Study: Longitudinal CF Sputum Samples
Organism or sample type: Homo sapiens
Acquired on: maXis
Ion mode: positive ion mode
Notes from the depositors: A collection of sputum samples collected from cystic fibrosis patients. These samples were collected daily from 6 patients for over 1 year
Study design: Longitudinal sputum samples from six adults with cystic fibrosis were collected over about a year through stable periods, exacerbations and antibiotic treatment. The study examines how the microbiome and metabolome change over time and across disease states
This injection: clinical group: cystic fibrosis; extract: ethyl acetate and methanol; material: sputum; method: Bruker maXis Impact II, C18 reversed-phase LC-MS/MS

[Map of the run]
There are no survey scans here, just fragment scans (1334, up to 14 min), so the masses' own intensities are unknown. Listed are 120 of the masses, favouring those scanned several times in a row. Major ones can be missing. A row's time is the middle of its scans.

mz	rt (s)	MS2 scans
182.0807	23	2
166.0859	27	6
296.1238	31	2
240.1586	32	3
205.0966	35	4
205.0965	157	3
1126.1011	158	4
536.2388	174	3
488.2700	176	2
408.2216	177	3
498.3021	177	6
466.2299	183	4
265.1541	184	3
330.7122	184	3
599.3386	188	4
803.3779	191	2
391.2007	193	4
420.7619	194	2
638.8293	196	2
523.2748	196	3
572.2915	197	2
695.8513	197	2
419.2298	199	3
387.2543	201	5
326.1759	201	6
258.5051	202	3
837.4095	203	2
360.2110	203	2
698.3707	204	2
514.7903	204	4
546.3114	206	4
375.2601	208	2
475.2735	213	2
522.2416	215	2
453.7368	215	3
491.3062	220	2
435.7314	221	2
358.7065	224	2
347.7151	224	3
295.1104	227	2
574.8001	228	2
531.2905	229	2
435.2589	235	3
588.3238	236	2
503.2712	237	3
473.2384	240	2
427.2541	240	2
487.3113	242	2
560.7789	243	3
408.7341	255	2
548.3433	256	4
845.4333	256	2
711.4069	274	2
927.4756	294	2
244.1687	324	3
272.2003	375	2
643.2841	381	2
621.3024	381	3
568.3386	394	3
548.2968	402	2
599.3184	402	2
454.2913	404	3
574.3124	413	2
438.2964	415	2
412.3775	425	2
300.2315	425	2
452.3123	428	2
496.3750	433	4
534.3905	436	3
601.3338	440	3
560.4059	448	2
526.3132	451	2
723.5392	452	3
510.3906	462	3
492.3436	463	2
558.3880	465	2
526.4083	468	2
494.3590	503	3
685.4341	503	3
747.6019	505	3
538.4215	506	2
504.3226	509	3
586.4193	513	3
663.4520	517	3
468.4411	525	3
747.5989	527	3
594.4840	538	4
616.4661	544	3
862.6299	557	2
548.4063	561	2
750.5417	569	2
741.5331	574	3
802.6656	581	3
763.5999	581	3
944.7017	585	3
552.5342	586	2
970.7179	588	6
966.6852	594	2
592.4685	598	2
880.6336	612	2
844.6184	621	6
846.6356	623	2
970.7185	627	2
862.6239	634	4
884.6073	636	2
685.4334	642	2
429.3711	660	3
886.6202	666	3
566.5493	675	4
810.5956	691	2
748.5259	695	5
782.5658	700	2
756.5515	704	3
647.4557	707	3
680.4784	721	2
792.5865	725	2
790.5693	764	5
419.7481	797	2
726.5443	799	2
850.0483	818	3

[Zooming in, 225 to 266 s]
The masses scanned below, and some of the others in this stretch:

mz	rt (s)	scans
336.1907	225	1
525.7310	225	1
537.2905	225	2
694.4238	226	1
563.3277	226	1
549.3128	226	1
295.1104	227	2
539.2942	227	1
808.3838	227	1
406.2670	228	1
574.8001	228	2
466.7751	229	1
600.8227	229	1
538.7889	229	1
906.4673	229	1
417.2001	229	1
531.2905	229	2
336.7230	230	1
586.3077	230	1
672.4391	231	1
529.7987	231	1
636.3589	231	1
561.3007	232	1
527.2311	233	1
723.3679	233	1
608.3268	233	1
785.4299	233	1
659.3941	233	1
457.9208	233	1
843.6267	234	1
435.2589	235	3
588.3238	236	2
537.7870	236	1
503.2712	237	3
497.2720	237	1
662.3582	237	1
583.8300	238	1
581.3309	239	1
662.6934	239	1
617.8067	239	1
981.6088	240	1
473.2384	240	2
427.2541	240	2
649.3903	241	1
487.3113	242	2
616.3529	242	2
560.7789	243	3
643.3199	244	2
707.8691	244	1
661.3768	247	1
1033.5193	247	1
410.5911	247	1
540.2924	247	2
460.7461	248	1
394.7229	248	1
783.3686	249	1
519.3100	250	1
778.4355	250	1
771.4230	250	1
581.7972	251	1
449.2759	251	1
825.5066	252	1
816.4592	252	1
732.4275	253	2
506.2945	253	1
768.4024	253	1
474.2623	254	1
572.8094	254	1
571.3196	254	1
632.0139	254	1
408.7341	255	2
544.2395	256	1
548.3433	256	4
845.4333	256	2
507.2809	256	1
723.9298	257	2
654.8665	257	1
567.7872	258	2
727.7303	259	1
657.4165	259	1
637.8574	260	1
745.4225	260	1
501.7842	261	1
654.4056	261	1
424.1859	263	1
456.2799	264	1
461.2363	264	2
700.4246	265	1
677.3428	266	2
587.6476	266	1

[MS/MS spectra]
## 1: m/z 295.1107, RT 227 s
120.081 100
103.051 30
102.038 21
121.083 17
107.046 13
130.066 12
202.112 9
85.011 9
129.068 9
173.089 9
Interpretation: Small ions: 120.081 C8H10N+, 103.051 C3H7N2O2+.

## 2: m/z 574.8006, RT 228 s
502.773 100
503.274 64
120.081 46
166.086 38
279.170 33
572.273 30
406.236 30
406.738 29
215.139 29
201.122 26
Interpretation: Small ions: 166.086 C9H12NO2+, 120.081 C8H10N+.

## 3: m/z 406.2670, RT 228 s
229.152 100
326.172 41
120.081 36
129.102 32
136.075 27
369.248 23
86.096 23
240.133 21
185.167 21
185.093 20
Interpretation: Tentative composition C20H37N3NaO4+. Estimated probability 0.68.
Annotated peaks:
- m/z 86.096 C5H12N+
- m/z 120.081 C8H10N+
- m/z 129.102 C6H13N2O+
- m/z 136.075 C8H10NO+
- m/z 185.093 C11H14NaO+
- m/z 229.152 C9H22N2NaO3+
- m/z 240.133 C11H18N3O3+

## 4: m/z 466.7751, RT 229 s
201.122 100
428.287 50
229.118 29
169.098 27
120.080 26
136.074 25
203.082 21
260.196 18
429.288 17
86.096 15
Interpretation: Small ions: 120.080 C8H10N+, 86.096 C5H12N+.

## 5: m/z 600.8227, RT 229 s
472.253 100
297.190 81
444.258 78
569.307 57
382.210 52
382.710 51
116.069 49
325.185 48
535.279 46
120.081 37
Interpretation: No confident match or formula.

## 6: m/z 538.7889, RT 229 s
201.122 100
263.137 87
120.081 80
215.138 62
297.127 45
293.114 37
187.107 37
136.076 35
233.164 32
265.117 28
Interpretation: Small ions: 136.076 C8H10NO+.

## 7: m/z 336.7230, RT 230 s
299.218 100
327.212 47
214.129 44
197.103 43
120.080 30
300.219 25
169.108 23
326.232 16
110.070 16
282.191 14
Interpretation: Unassigned.

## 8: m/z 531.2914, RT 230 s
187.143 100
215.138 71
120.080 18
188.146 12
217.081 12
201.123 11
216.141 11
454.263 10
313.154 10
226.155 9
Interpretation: Small ions: 120.080 C8H10N+.

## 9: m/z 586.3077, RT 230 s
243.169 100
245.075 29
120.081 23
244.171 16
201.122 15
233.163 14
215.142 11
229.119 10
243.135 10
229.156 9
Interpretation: Tentative composition C26H44N5O10+. Estimated probability 0.67.
Annotated peaks:
- m/z 120.081 C8H10N+
- m/z 215.142 C15H19O+
- m/z 243.169 C12H23N2O3+
- m/z 245.075 C7H11N5O5+•

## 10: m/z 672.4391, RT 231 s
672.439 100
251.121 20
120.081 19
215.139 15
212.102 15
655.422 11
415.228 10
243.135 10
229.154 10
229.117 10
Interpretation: Small ions: 120.081 C8H10N+.

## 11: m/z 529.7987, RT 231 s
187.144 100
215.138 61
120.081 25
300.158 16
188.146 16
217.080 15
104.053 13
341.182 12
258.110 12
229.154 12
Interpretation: Small ions: 120.081 C8H10N+.

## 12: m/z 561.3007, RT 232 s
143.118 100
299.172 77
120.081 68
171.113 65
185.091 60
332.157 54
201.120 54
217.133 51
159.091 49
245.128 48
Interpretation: Tentative composition C27H41N6O7+. This spectrum alone may not be enough to confirm it. Estimated probability 0.51.
Annotated peaks:
- m/z 120.081 C8H10N+
- m/z 143.118 C7H15N2O+
- m/z 159.091 C10H11N2+
- m/z 171.113 C8H15N2O2+
- m/z 185.091 C8H13N2O3+
- m/z 217.133 C13H17N2O+
- m/z 245.128 C14H17N2O2+
- m/z 299.172 C13H23N4O4+
Possible structures for C27H40N6O7 [M+H]+ (probability):
- CC(C)CC(NC(=O)CN)C(=O)NC(CCC(N)=O)C(=O)NC(Cc1ccccc1)C(=O)N1CCCC1C(=O)O (in silico) (0.07)
- CCC(C)C(NC(=O)CN)C(=O)NC(CCC(N)=O)C(=O)NC(Cc1ccccc1)C(=O)N1CCCC1C(=O)O (in silico) (0.03)
- other (0.90)

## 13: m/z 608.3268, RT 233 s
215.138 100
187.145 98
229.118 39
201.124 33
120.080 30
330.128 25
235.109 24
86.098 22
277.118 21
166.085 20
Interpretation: Likely formula C29H45N5O9 ([M+H]+, ion C29H46N5O9+). This scan alone may not settle the call. Estimated probability 0.79.
Annotated peaks:
- m/z 120.080 C8H10N+
- m/z 166.085 C9H12NO2+
- m/z 187.145 C9H19N2O2+
- m/z 201.124 C9H17N2O3+
- m/z 215.138 C10H19N2O3+
- m/z 229.118 C10H17N2O4+
- m/z 235.109 C15H13N3+•
- m/z 277.118 C14H17N2O4+

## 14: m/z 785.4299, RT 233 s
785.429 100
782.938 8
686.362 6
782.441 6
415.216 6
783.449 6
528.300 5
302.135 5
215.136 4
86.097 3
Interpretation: Small ions: 86.097 C5H12N+.

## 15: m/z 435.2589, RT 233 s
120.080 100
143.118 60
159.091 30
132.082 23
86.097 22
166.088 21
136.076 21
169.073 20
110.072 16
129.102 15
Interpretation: Tentative composition C22H35N4O5+. Estimated probability 0.57.
Annotated peaks:
- m/z 110.072 C5H8N3+
- m/z 120.080 C8H10N+
- m/z 129.102 C6H13N2O+
- m/z 136.076 C8H10NO+
- m/z 143.118 C7H15N2O+
- m/z 159.091 C10H11N2+
- m/z 169.073 C8H11NO3+•

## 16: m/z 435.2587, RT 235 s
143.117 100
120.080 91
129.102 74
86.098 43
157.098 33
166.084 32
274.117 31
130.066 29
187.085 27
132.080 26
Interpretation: Likely formula C22H34N4O5 ([M+H]+, ion C22H35N4O5+). Estimated probability 0.72. Class: Polypeptides.
Annotated peaks:
- m/z 120.080 C8H10N+
- m/z 129.102 C6H13N2O+
- m/z 130.066 C9H8N+
- m/z 132.080 C9H10N+
- m/z 143.117 C7H15N2O+
- m/z 166.084 C7H10N4O+•

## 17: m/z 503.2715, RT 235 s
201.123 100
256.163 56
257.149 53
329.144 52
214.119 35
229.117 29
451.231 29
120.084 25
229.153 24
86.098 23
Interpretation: Unknown.

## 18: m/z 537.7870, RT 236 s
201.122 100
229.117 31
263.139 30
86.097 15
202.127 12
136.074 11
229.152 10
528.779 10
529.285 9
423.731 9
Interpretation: Small ions: 86.097 C5H12N+.

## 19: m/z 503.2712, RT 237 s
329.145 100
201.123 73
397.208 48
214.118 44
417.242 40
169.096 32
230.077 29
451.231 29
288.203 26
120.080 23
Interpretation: Small ions: 120.080 C8H10N+.

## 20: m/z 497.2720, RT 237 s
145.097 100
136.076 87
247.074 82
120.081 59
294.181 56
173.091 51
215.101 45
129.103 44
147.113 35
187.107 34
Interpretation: Small ions: 173.091 C7H13N2O3+, 147.113 C6H15N2O2+, 145.097 C6H13N2O2+, 136.076 C8H10NO+, 129.103 C6H13N2O+.

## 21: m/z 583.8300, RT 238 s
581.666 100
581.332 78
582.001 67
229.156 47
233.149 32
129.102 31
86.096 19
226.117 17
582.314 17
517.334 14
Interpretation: Small ions: 129.102 C6H13N2O+, 86.096 C5H12N+.

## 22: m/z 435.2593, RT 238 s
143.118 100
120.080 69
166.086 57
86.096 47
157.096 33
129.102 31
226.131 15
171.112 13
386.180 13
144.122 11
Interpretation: Likely formula C22H34N4O5 ([M+H]+, ion C22H35N4O5+). Estimated probability 0.97. Class: Polypeptides.
Annotated peaks:
- m/z 86.096 C5H12N+
- m/z 120.080 C8H10N+
- m/z 129.102 C6H13N2O+
- m/z 143.118 C7H15N2O+
- m/z 157.096 C7H13N2O2+
- m/z 166.086 C9H12NO2+
- m/z 171.112 C8H15N2O2+
- m/z 226.131 C11H18N2O3+•

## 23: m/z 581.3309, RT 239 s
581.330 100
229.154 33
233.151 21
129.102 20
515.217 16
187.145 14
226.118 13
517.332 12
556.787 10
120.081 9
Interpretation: Small ions: 129.102 C6H13N2O+, 120.081 C8H10N+.

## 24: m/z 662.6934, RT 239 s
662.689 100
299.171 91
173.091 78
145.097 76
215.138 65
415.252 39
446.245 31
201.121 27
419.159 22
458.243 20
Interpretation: Small ions: 173.091 C7H13N2O3+, 145.097 C6H13N2O2+.

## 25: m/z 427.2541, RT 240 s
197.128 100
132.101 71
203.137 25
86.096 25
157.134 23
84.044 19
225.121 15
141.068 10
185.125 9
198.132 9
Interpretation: Tentative composition C20H35N4O6+. This scan alone may not settle the call. Estimated probability 0.76.
Annotated peaks:
- m/z 84.044 C4H6NO+
- m/z 86.096 C5H12N+
- m/z 132.101 C6H14NO2+
- m/z 197.128 C10H17N2O2+

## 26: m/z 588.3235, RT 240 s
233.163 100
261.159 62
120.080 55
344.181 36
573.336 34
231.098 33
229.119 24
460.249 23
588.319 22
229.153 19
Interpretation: Small ions: 120.080 C8H10N+.

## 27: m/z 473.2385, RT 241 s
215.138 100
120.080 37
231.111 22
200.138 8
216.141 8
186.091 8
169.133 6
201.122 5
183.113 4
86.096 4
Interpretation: Ion formula C24H33N4O6+; adduct and structure open. Estimated probability 0.93.
Annotated peaks:
- m/z 86.096 C5H12N+
- m/z 120.080 C8H10N+
- m/z 169.133 C9H17N2O+
- m/z 183.113 C9H15N2O2+
- m/z 186.091 C12H12NO+
- m/z 201.122 C9H17N2O3+
- m/z 215.138 C10H19N2O3+

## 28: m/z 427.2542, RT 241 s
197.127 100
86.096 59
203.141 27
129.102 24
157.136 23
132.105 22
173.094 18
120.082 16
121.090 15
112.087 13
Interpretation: Tentative composition C20H35N4O6+. Estimated probability 0.82.
Annotated peaks:
- m/z 86.096 C5H12N+
- m/z 112.087 C5H10N3+
- m/z 129.102 C6H13N2O+
- m/z 173.094 C10H11N3+•
- m/z 197.127 C10H17N2O2+
- m/z 203.141 C12H17N3+•

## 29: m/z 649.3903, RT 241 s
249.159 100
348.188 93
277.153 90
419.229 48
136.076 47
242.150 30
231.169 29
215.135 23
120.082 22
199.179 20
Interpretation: Tentatively CC(C)CC(NC(=O)C(NC(=O)C(C)NC(=O)C(C)NC(=O)C(CC(C)C)NC(=O)C(N)Cc1ccc(O)cc1)C(C)C)C(=O)O or a related isomer (C32H52N6O8, [M+H]+). Estimated probability 0.51. Class: Carboxylic acids and derivatives.
Annotated peaks:
- m/z 136.076 C8H10NO+
- m/z 231.169 C11H23N2O3+
- m/z 242.150 C11H20N3O3+
- m/z 249.159 C14H21N2O2+
- m/z 277.153 C13H19N5O2+•
- m/z 348.188 C13H26N5O6+
- m/z 419.229 C21H31N4O5+
Possible structures for C32H52N6O8 [M+H]+ (probability):
- CC(C)CC(NC(=O)C(NC(=O)C(C)NC(=O)C(C)NC(=O)C(CC(C)C)NC(=O)C(N)Cc1ccc(O)cc1)C(C)C)C(=O)O (0.20)
- other (0.80)

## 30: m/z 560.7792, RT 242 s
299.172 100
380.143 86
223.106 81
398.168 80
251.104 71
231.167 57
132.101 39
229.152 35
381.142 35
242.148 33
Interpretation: Small ions: 132.101 C6H14NO2+.

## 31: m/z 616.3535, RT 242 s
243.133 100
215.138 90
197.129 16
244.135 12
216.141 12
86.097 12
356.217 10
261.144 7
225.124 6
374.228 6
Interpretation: Likely formula C28H49N5O10 ([M+H]+, ion C28H50N5O10+). Estimated probability 0.98.
Annotated peaks:
- m/z 86.097 C5H12N+
- m/z 197.129 C10H17N2O2+
- m/z 215.138 C10H19N2O3+
- m/z 225.124 C11H17N2O3+
- m/z 243.133 C11H19N2O4+
- m/z 261.144 C11H21N2O5+
- m/z 356.217 C17H30N3O5+
- m/z 374.228 C17H32N3O6+

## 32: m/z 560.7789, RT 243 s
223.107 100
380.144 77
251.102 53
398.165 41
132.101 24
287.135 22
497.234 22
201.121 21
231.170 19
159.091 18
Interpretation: Small ions: 159.091 C10H11N2+.

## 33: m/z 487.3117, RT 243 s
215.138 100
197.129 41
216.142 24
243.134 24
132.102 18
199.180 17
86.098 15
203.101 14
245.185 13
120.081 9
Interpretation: Likely formula C23H42N4O7 ([M+H]+, ion C23H43N4O7+). Estimated probability 0.94.
Annotated peaks:
- m/z 120.081 C8H10N+
- m/z 132.102 C6H14NO2+
- m/z 199.180 C11H23N2O+
- m/z 215.138 C10H19N2O3+
- m/z 243.134 C11H19N2O4+
- m/z 245.185 C12H25N2O3+

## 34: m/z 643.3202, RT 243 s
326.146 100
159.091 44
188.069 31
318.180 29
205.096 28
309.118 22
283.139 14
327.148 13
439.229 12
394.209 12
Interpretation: Tentative composition C30H43N8O8+. Estimated probability 0.51.
Annotated peaks:
- m/z 159.091 C10H11N2+
- m/z 188.069 C9H8N4O+•
- m/z 205.096 C11H13N2O2+
- m/z 309.118 C13H17N4O5+
- m/z 318.180 C17H24N3O3+
- m/z 326.146 C13H20N5O5+
- m/z 394.209 C18H28N5O5+
- m/z 439.229 C19H31N6O6+

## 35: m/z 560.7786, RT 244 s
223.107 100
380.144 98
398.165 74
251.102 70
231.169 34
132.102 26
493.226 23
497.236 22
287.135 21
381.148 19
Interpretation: Small ions: 132.102 C6H14NO2+.

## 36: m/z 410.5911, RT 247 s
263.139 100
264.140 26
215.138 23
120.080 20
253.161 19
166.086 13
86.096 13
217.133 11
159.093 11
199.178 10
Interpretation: Small ions: 120.080 C8H10N+, 86.096 C5H12N+.

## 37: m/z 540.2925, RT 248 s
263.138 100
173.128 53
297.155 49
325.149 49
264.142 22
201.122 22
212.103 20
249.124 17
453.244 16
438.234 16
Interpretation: No annotation.

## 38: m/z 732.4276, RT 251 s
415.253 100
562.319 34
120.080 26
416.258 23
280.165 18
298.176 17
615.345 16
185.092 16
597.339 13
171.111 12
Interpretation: Likely formula C36H57N7O9 ([M+H]+, ion C36H58N7O9+). Estimated probability 0.90.
Annotated peaks:
- m/z 120.080 C8H10N+
- m/z 185.092 C8H13N2O3+
- m/z 280.165 C14H22N3O3+
- m/z 415.253 C19H35N4O6+
- m/z 562.319 C23H44N7O9+

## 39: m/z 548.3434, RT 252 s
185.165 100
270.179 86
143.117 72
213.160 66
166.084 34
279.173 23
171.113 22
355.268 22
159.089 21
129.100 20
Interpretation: Likely formula C28H45N5O6 ([M+H]+, ion C28H46N5O6+). Estimated probability 0.95. Class: Polypeptides.
Annotated peaks:
- m/z 143.117 C7H15N2O+
- m/z 166.084 C7H10N4O+•
- m/z 171.113 C8H15N2O2+
- m/z 185.165 C10H21N2O+
- m/z 279.173 C20H23O+

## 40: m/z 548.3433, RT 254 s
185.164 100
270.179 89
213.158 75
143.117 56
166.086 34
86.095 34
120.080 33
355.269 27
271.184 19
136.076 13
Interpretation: Likely formula C28H45N5O6 ([M+H]+, ion C28H46N5O6+). Estimated probability 0.95. Class: Polypeptides.
Annotated peaks:
- m/z 86.095 C5H12N+
- m/z 120.080 C8H10N+
- m/z 136.076 C8H10NO+
- m/z 143.117 C7H15N2O+
- m/z 166.086 C9H12NO2+
- m/z 185.164 C10H21N2O+
- m/z 213.158 C11H21N2O2+
- m/z 355.269 C18H35N4O3+

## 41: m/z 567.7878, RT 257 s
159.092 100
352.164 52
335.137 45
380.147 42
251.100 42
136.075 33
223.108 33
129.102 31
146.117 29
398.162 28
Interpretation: Small ions: 159.092 C10H11N2+, 146.117 C7H16NO2+, 136.075 C8H10NO+, 129.102 C6H13N2O+.

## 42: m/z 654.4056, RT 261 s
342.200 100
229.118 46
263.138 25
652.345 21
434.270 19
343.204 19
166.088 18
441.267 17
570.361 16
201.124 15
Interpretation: Tentative composition C32H56N5O9+. Estimated probability 0.59.
Annotated peaks:
- m/z 229.118 C10H17N2O4+
- m/z 263.138 C14H19N2O3+
- m/z 342.200 C16H28N3O5+

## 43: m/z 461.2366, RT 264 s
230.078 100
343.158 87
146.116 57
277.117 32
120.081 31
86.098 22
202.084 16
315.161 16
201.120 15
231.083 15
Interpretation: Small ions: 120.081 C8H10N+.

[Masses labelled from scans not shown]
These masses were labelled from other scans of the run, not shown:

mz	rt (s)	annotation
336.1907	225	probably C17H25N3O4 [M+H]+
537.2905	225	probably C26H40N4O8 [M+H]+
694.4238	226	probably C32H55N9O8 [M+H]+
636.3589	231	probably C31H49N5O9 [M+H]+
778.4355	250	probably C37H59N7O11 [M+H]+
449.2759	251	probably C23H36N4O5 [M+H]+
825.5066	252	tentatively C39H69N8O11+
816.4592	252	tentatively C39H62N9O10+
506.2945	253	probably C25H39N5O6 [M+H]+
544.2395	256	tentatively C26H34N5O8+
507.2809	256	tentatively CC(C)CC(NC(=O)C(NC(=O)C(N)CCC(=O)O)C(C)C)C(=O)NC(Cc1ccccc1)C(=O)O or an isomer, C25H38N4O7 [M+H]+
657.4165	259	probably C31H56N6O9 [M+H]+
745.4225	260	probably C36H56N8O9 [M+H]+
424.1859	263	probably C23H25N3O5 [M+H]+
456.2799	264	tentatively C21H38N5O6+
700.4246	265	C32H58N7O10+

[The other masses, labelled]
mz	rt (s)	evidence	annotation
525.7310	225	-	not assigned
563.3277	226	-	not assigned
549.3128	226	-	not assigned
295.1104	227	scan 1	not assigned
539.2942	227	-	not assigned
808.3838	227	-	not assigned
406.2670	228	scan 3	tentatively C20H37N3NaO4+
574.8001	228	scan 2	not assigned
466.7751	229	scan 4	not assigned
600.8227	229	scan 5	not assigned
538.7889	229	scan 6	not assigned
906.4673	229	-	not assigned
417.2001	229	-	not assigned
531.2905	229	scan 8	not assigned
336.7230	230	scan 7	not assigned
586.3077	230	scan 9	tentatively C26H44N5O10+
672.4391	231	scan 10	not assigned
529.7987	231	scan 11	not assigned
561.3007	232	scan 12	tentatively C27H41N6O7+
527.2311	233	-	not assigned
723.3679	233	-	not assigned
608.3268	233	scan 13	probably C29H45N5O9 [M+H]+
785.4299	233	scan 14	not assigned
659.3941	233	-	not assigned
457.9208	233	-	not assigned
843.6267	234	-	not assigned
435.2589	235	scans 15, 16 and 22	probably C22H34N4O5 [M+H]+
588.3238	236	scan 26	not assigned
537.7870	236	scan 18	not assigned
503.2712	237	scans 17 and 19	not assigned
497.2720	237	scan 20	not assigned
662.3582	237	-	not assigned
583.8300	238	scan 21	not assigned
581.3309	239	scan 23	not assigned
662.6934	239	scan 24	not assigned
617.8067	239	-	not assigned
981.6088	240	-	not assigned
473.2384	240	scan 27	C24H33N4O6+
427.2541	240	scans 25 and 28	tentatively C20H35N4O6+
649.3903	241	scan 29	tentatively CC(C)CC(NC(=O)C(NC(=O)C(C)NC(=O)C(C)NC(=O)C(CC(C)C)NC(=O)C(N)Cc1ccc(O)cc1)C(C)C)C(=O)O or an isomer, C32H52N6O8 [M+H]+
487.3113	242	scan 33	probably C23H42N4O7 [M+H]+
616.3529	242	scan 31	probably C28H49N5O10 [M+H]+
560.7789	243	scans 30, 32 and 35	not assigned
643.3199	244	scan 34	tentatively C30H43N8O8+
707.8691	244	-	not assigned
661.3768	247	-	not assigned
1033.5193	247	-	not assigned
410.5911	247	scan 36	not assigned
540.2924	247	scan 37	not assigned
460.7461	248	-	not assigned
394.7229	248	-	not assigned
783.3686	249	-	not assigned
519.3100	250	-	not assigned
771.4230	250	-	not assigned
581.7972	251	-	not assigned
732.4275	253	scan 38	probably C36H57N7O9 [M+H]+
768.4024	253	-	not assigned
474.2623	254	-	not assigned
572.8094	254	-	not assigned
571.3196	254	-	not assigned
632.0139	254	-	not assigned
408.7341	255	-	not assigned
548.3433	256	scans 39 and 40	probably C28H45N5O6 [M+H]+
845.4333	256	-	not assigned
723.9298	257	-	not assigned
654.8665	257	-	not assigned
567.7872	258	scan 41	not assigned
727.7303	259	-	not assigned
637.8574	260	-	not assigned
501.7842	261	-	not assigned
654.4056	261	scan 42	tentatively C32H56N5O9+
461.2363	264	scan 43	not assigned
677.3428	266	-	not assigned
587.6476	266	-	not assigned